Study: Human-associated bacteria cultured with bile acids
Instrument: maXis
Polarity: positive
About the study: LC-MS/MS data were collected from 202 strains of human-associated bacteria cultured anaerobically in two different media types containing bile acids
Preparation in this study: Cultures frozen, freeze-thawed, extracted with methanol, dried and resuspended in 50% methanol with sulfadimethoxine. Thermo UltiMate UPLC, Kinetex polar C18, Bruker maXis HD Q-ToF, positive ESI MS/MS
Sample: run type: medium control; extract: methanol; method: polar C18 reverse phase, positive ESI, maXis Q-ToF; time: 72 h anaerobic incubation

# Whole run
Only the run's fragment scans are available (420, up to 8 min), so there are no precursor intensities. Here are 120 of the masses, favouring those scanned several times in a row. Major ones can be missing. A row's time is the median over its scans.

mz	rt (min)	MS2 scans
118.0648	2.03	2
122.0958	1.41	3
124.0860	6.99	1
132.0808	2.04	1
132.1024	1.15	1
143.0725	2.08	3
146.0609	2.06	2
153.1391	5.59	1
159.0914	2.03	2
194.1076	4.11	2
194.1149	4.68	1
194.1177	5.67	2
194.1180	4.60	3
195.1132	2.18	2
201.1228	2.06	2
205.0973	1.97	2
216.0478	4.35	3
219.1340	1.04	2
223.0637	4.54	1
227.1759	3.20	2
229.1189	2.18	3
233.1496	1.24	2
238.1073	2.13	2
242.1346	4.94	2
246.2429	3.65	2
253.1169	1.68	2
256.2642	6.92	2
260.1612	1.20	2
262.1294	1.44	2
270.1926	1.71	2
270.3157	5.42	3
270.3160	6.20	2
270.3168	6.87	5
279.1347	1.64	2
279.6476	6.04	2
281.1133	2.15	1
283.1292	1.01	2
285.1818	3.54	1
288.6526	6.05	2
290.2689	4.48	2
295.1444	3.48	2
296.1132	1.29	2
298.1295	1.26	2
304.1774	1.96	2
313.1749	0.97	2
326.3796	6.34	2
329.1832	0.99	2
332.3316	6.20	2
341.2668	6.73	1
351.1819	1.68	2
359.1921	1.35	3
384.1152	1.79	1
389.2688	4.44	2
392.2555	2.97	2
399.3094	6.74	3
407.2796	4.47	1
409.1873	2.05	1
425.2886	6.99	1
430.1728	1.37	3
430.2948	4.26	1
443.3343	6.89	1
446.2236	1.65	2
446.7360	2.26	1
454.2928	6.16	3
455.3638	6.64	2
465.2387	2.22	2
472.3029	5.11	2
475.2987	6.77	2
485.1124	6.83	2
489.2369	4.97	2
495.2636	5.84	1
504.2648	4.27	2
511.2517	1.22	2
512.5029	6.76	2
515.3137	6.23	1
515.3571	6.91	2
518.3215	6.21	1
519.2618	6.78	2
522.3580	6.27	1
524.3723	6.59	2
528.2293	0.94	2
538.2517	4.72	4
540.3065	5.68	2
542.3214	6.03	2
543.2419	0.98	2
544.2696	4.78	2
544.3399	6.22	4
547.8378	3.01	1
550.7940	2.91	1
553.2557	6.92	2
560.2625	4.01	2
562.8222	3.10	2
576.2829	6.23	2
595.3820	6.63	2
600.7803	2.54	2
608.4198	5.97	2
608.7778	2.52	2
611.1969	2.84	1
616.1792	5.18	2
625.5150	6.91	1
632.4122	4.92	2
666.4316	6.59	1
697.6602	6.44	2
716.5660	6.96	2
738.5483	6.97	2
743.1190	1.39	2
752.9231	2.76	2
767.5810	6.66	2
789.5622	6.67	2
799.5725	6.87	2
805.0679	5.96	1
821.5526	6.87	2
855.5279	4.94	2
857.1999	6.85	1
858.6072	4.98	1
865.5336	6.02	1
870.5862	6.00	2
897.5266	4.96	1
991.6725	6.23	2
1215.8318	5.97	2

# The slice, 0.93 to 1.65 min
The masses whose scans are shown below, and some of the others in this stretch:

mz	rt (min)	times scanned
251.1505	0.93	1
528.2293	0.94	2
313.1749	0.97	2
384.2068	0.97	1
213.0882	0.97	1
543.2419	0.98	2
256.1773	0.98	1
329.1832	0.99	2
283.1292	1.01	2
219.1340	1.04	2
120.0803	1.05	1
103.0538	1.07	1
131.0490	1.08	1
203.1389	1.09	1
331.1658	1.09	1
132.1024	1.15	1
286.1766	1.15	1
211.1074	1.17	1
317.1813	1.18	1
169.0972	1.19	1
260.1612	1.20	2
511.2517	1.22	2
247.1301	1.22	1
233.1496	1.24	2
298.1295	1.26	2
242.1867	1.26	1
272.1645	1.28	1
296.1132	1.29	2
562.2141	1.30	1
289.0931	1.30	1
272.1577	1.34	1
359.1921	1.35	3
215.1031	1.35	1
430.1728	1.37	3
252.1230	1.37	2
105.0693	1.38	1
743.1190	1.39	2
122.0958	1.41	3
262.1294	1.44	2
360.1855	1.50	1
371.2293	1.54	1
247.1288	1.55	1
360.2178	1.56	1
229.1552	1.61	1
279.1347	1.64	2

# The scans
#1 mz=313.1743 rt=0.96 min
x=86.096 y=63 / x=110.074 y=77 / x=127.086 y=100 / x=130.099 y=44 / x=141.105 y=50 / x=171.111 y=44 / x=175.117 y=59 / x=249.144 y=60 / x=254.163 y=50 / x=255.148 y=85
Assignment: By mass alone: 86.096 C5H12N+. Possible markers: 86.096 (leucine or isoleucine immonium).

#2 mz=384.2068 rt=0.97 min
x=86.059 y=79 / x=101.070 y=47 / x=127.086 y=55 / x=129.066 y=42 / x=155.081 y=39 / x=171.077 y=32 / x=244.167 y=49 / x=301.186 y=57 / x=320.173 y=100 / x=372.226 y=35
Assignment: By mass alone: 101.070 C4H9N2O+, 86.059 C4H8NO+.

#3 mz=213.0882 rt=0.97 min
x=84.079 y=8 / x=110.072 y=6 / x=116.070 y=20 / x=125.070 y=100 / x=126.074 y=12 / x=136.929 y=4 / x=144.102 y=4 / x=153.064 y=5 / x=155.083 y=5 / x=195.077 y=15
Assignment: Ion C9H13N2O4+, likely [M+H]+ of C9H12N2O4; structure open. A better scan would help confirm this. Estimated probability 0.80.
Fragment ions:
  116.070 C5H10NO2+ (loss of C4H3NO2)
  125.070 C6H9N2O+ (loss of C3H4O3)
  195.077 C9H11N2O3+ (loss of H2O)
Structure candidates for C9H12N2O4 [M+H]+, most likely first:
  O=C(O)CC1NC(=O)C2CCCN2C1=O: 43%
  none of these: 57%

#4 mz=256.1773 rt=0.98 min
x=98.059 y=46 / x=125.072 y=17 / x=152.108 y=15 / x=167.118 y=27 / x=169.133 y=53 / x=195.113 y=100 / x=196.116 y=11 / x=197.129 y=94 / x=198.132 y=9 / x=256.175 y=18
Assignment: Best ion formula, uncertain: C11H22N5O2+. Estimated probability 0.67. Class: Carboxylic acids and derivatives.
Fragment ions:
  98.059 C5H8NO+
  125.072 C6H9N2O+
  152.108 C9H14NO+
  167.118 C9H15N2O+ (loss of C2H7N3O)
  169.133 C9H17N2O+ (loss of C2H5N3O)
  195.113 C10H15N2O2+ (loss of CH7N3)
  197.129 C10H17N2O2+ (loss of CH5N3)
  256.175 C11H22N5O2+ (precursor)
Structure candidates for C11H21N5O2 [M+H]+, most likely first:
  CC(C)C1NC(=O)C(CCCNC(=N)N)NC1=O (in silico): 16%
  none of these: 84%

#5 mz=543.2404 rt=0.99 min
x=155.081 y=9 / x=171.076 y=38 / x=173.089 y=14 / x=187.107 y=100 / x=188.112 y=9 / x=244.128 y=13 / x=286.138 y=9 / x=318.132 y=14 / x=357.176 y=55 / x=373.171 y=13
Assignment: Ion C22H35N6O10+, likely [M+H]+ of C22H34N6O10; structure open. A better scan would help confirm this. Estimated probability 0.85.
Fragment ions:
  155.081 C7H11N2O2+
  171.076 C7H11N2O3+
  187.107 C8H15N2O3+
  244.128 C10H18N3O4+
  318.132 C17H20NO5+
  373.171 C15H25N4O7+

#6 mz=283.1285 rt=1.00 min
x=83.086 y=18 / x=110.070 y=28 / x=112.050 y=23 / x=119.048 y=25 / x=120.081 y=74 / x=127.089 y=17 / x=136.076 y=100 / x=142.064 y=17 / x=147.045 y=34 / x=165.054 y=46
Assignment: Ion C13H19N2O5+, likely [M+H]+ of C13H18N2O5; structure open. Estimated probability 0.80.
Fragment ions:
  83.086 C6H11+
  120.081 C8H10N+
  136.076 C8H10NO+
  147.045 C9H7O2+
  165.054 C9H9O3+
Structure candidates, most likely first:
  Thr-Tyr, CC(O)C(N)C(=O)NC(Cc1ccc(O)cc1)C(=O)O as [M+H]+: 14%
  3-(4-hydroxyphenyl)-2-(3-oxobutanoylamino)propanoic acid, CC(=O)CC(=O)NC(Cc1ccc(O)cc1)C(=O)O as [M+NH4]+ (in silico): 6%
  tyrosylthreonine, CC(O)C(NC(=O)C(N)Cc1ccc(O)cc1)C(=O)O as [M+H]+: 3%
  none of these: 77%

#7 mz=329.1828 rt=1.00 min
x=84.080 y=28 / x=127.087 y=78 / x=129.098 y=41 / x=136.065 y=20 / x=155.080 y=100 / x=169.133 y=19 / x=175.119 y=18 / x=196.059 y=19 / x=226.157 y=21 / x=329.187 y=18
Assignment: Best ion formula, uncertain: C14H25N4O5+. A better scan would help confirm this. Estimated probability 0.76.
Fragment ions:
  84.080 C5H10N+
  127.087 C6H11N2O+
  155.080 C7H11N2O2+
  169.133 C9H17N2O+
  175.119 C6H15N4O2+

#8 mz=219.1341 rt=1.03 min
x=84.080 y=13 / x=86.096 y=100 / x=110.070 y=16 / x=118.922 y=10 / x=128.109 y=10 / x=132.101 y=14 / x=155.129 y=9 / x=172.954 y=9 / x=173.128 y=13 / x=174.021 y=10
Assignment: Ion C9H19N2O4+, likely [M+H]+ of C9H18N2O4; structure open. Estimated probability 0.80. Class: Carboxylic acids and derivatives.
Fragment ions:
  84.080 C5H10N+
  86.096 C5H12N+
  132.101 C6H14NO2+ (loss of C3H5NO2)
  173.128 C8H17N2O2+ (loss of CH2O2)

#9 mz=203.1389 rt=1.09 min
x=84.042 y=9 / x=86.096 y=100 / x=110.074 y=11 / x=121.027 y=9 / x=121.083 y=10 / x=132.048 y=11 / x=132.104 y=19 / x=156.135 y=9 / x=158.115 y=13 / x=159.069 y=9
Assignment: Ion C9H19N2O3+, likely [M+H]+ of C9H18N2O3; structure open. Estimated probability 0.80. Class: Carboxylic acids and derivatives.
Fragment ions:
  86.096 C5H12N+
Structure candidates for C9H18N2O3 [M+H]+, most likely first:
  Ala-Ile, CCC(C)C(NC(=O)C(C)N)C(=O)O: 7%
  Leu-ala, CC(C)CC(N)C(=O)NC(C)C(=O)O: 5%
  Ala-Leu, CC(C)CC(NC(=O)C(C)N)C(=O)O: 4%
  none of these: 84%

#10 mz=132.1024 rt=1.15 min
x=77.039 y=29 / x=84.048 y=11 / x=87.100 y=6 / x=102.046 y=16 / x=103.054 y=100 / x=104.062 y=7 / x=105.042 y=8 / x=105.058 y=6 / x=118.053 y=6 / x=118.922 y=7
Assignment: Best ion formula, uncertain: C6H14NO2+. Much of the strong signal is not assigned to this ion.

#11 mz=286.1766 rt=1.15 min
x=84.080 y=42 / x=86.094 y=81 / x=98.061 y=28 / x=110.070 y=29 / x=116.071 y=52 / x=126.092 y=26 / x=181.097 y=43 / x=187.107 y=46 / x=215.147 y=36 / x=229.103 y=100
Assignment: The ion is C13H24N3O4+. A better scan would help confirm this. Much of the strong signal is not assigned to this ion.

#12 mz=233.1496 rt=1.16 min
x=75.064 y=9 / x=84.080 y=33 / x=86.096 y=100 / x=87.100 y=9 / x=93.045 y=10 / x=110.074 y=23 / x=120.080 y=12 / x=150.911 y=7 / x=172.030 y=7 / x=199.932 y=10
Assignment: Ion C10H21N2O4+, likely [M+H]+ of C10H20N2O4; structure open. Estimated probability 0.76.
Fragment ions:
  84.080 C5H10N+
  86.096 C5H12N+
  93.045 C5H5N2+
  120.080 C8H10N+

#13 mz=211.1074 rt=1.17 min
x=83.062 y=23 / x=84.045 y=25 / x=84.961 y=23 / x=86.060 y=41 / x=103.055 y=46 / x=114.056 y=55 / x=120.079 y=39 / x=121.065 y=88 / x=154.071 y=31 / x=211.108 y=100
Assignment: Best ion formula, uncertain: C10H15N2O3+.

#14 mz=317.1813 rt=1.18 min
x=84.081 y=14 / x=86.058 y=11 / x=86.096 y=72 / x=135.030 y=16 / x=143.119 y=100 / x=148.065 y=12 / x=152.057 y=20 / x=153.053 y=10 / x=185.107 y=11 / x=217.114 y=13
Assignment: Ion C13H25N4O5+, likely [M+H]+ of C13H24N4O5; structure open. A better scan would help confirm this. Estimated probability 0.76.
Fragment ions:
  84.081 C5H10N+
  86.096 C5H12N+
  135.030 C5H3N4O+
  152.057 C7H8N2O2+•
  185.107 C12H13N2+
Structure candidates for C13H24N4O5 [M+H]+, most likely first:
  Gly-Leu-Gln, CC(C)CC(NC(=O)CN)C(=O)NC(CCC(N)=O)C(=O)O: 12%
  Gly-Ile-Gln, CCC(C)C(NC(=O)CN)C(=O)NC(CCC(N)=O)C(=O)O: 9%
  none of these: 79%

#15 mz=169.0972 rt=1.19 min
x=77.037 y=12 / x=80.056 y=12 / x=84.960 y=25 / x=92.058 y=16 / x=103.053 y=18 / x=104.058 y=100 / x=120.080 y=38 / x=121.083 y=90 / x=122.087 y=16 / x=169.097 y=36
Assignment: Best ion formula, uncertain: C8H13N2O2+.

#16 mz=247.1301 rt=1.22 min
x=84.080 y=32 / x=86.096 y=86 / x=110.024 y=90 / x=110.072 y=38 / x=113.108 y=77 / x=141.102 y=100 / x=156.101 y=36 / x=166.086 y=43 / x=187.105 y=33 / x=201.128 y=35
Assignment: [M+H]+ of C10H18N2O5; a weak lead is aspartylleucine, CC(C)CC(NC(=O)C(N)CC(=O)O)C(=O)O or something close to it. Estimated probability 0.56.
Fragment ions:
  84.080 C5H10N+
  86.096 C5H12N+
  110.024 C5H4NO2+
  141.102 C7H13N2O+
  156.101 C8H14NO2+ (loss of C2H5NO3)
  166.086 C9H12NO2+

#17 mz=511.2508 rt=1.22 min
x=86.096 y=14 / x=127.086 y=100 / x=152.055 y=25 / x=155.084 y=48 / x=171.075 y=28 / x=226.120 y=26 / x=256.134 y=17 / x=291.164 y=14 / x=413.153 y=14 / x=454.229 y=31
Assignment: [M+H]+ of C22H34N6O8; a weak lead is CC(NC(=O)C1CCCN1C(=O)CNC(=O)C1CC(O)CN1C(=O)C1CCCN1C(=O)CN)C(=O)O or something close to it. A better scan would help confirm this. Estimated probability 0.62.
Fragment ions:
  86.096 C5H12N+
  127.086 C6H11N2O+
  152.055 C4H10NO5+
  171.075 C7H11N2O3+
  256.134 C16H18NO2+
  291.164 C11H23N4O5+
  413.153 C16H23N5O8+•
  454.229 C20H32N5O7+ (loss of C2H3NO)

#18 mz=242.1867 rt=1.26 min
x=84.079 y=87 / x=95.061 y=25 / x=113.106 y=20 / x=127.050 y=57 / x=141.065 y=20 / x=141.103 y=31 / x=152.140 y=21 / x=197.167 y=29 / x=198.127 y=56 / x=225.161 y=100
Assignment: Best ion formula, uncertain: C12H24N3O2+. A better scan would help confirm this.

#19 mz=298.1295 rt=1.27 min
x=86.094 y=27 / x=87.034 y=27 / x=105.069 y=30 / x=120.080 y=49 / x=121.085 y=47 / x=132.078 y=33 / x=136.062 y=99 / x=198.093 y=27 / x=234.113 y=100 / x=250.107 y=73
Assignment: Ion C14H20NO6+, likely [M+H]+ of C14H19NO6; structure open. A better scan would help confirm this. Estimated probability 0.90.
Fragment ions:
  105.069 C8H9+
  120.080 C8H10N+
  121.085 C5H13O3+
  234.113 C13H16NO3+ (loss of CH2O2 + H2O)
  250.107 C13H16NO4+ (loss of CH4O2)
Structure candidates for C14H19NO6 [M+H]+, most likely first:
  O=C(O)C(Cc1ccccc1)NCC(=O)C(O)C(O)CO: 16%
  O=C(O)C(Cc1ccccc1)NCC1(O)OCC(O)C1O: 12%
  none of these: 72%

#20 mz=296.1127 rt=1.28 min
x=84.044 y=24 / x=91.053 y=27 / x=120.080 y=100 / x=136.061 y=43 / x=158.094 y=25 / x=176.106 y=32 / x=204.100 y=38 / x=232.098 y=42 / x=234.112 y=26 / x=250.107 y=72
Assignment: [M+H]+ of C14H17NO6; a weak lead is 2-[[(1R)-1-carboxy-2-phenylethyl]amino]pentanedioic acid, O=C(O)CCC(NC(Cc1ccccc1)C(=O)O)C(=O)O or something close to it. Estimated probability 0.65.
Fragment ions:
  84.044 C4H6NO+
  91.053 C7H7+
  120.080 C8H10N+
  136.061 C4H10NO4+
  176.106 C11H14NO+
  204.100 C12H14NO2+ (loss of C2H4O4)
  232.098 C13H14NO3+ (loss of CH2O2 + H2O)
  234.112 C13H16NO3+ (loss of CH2O3)
  250.107 C13H16NO4+ (loss of CH2O2)
Structure candidates for C14H17NO6 [M+H]+, most likely first:
  2-[[(1R)-1-carboxy-2-phenylethyl]amino]pentanedioic acid, O=C(O)CCC(NC(Cc1ccccc1)C(=O)O)C(=O)O: 28%
  none of these: 72%

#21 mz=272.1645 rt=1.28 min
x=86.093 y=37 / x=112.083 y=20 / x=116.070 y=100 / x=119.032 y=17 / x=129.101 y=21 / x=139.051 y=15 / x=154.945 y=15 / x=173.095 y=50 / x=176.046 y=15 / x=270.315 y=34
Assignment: Best ion formula, uncertain: C17H22NO2+. Much of the strong signal is not assigned to this ion.

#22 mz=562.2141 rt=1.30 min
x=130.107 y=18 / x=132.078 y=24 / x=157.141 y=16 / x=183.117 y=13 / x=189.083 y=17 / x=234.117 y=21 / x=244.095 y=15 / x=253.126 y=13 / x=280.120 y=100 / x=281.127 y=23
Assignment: Best ion formula, uncertain: C24H36NO14+. A better scan would help confirm this.

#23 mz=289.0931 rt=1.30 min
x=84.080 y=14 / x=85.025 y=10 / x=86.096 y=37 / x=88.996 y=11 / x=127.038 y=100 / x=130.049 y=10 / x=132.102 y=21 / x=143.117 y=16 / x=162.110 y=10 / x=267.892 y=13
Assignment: By mass alone: 132.102 C6H14NO2+, 130.049 C5H8NO3+, 86.096 C5H12N+, 84.080 C5H10N+. Possible markers: 86.096 (leucine or isoleucine immonium).

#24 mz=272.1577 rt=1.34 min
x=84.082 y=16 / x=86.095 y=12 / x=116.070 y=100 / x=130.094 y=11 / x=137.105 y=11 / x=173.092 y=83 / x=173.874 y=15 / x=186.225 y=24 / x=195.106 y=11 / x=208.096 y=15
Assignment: By mass alone: 116.070 C5H10NO2+.

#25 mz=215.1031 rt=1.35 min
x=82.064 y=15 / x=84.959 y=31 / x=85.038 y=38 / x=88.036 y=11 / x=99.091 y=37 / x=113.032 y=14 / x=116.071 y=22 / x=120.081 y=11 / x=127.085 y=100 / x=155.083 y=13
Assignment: Best ion formula, uncertain: C9H15N2O4+.

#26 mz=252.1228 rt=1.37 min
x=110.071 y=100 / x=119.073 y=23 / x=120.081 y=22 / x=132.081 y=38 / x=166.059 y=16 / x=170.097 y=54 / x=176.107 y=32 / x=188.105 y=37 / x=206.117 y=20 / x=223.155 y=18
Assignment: Ion C13H18NO4+, likely [M+H]+ of C13H17NO4; structure open.

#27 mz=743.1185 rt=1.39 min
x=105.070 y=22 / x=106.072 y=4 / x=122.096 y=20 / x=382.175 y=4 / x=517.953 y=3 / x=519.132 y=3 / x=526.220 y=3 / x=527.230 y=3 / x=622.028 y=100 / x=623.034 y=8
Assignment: By mass alone: 122.096 C8H12N+, 105.070 C8H9+.

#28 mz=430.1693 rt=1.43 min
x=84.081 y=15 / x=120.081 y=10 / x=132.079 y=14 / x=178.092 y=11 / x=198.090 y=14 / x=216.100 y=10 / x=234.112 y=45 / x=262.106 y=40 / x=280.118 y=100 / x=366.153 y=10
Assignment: Ion C19H28NO10+, likely [M+H]+ of C19H27NO10; structure open. A better scan would help confirm this. Estimated probability 0.89.
Fragment ions:
  84.081 C5H10N+
  120.081 C8H10N+
  198.090 C13H12NO+
  234.112 C13H16NO3+
  262.106 C14H16NO4+
  280.118 C14H18NO5+
  366.153 C18H24NO7+ (loss of CH2O2 + H2O)

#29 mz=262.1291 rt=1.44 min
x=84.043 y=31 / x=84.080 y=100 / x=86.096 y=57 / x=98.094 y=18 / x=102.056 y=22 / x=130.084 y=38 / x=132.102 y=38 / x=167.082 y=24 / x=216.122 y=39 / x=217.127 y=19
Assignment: Ion C11H20NO6+, likely [M+H]+ of C11H19NO6; structure open.

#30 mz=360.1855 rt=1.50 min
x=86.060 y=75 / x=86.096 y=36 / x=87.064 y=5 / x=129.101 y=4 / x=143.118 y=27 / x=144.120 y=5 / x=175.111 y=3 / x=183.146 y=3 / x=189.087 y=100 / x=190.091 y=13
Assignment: By mass alone: 143.118 C7H15N2O+, 86.096 C5H12N+, 86.060 C4H8NO+. Possible markers: 86.096 (leucine or isoleucine immonium).

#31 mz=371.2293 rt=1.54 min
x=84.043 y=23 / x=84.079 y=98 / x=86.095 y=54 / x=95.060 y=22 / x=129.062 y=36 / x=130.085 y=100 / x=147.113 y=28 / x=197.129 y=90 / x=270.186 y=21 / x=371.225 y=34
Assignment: The ion is C17H31N4O5+.

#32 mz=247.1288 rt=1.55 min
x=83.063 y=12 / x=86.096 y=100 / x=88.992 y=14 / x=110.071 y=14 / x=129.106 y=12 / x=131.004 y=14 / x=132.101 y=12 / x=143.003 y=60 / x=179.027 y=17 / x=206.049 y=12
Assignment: The ion is C10H19N2O5+. A better scan would help confirm this. Much of the strong signal is not assigned to this ion.

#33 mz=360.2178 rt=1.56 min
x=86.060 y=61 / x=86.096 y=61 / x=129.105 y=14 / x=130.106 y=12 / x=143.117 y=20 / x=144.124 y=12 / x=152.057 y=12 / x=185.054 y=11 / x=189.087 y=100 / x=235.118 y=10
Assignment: Best ion formula, uncertain: C21H30NO4+. A better scan would help confirm this. Much of the strong signal is not assigned to this ion.

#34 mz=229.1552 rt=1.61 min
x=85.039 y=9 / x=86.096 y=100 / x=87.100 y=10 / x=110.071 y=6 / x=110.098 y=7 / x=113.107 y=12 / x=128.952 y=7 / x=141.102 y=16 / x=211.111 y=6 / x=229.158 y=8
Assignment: Ion C11H21N2O3+, likely [M+H]+ of C11H20N2O3; structure open. Estimated probability 0.92. Class: Carboxylic acids and derivatives. A better scan would help confirm this.
Fragment ions:
  85.039 C3H5N2O+
  86.096 C5H12N+
  113.107 C6H13N2+
  141.102 C7H13N2O+ (loss of C4H8O2)

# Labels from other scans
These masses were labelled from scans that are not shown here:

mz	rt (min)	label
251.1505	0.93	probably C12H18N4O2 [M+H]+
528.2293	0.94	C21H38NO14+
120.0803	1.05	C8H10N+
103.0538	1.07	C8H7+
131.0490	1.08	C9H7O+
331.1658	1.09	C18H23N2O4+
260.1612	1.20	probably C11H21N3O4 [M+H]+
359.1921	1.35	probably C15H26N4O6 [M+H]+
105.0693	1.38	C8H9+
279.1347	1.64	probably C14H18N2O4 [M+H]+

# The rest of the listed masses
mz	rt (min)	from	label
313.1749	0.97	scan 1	unknown
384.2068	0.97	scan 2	unknown
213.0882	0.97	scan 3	probably C9H12N2O4 [M+H]+
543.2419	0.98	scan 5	probably C22H34N6O10 [M+H]+
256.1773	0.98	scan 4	tentatively C11H22N5O2+
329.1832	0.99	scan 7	tentatively C14H25N4O5+
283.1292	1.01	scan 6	probably C13H18N2O5 [M+H]+
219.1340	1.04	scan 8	probably C9H18N2O4 [M+H]+
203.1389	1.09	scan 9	probably C9H18N2O3 [M+H]+
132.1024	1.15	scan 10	tentatively C6H14NO2+ (the spectrum may be mixed)
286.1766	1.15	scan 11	probably C13H24N3O4+ (the spectrum may be mixed)
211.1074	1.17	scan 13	tentatively C10H15N2O3+
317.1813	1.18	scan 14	probably C13H24N4O5 [M+H]+
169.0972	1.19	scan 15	tentatively C8H13N2O2+
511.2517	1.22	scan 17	tentatively CC(NC(=O)C1CCCN1C(=O)CNC(=O)C1CC(O)CN1C(=O)C1CCCN1C(=O)CN)C(=O)O or an isomer, C22H34N6O8 [M+H]+
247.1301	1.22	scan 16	tentatively aspartylleucine or an isomer, C10H18N2O5 [M+H]+
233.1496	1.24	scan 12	probably C10H20N2O4 [M+H]+
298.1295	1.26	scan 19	probably C14H19NO6 [M+H]+
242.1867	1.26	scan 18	tentatively C12H24N3O2+
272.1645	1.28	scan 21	tentatively C17H22NO2+ (the spectrum may be mixed)
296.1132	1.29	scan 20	tentatively 2-[[(1R)-1-carboxy-2-phenylethyl]amino]pentanedioic acid or an isomer, C14H17NO6 [M+H]+
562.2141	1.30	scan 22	tentatively C24H36NO14+
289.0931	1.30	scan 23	unknown
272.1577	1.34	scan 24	unknown
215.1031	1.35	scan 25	tentatively C9H15N2O4+
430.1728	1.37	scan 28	probably C19H27NO10 [M+H]+
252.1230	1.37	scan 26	probably C13H17NO4 [M+H]+
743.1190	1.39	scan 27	unknown
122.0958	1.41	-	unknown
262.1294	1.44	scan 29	probably C11H19NO6 [M+H]+
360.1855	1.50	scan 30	unknown
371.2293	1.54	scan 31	probably C17H31N4O5+
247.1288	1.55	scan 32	probably C10H19N2O5+ (the spectrum may be mixed)
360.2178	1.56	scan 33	tentatively C21H30NO4+ (the spectrum may be mixed)
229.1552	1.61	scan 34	probably C11H20N2O3 [M+H]+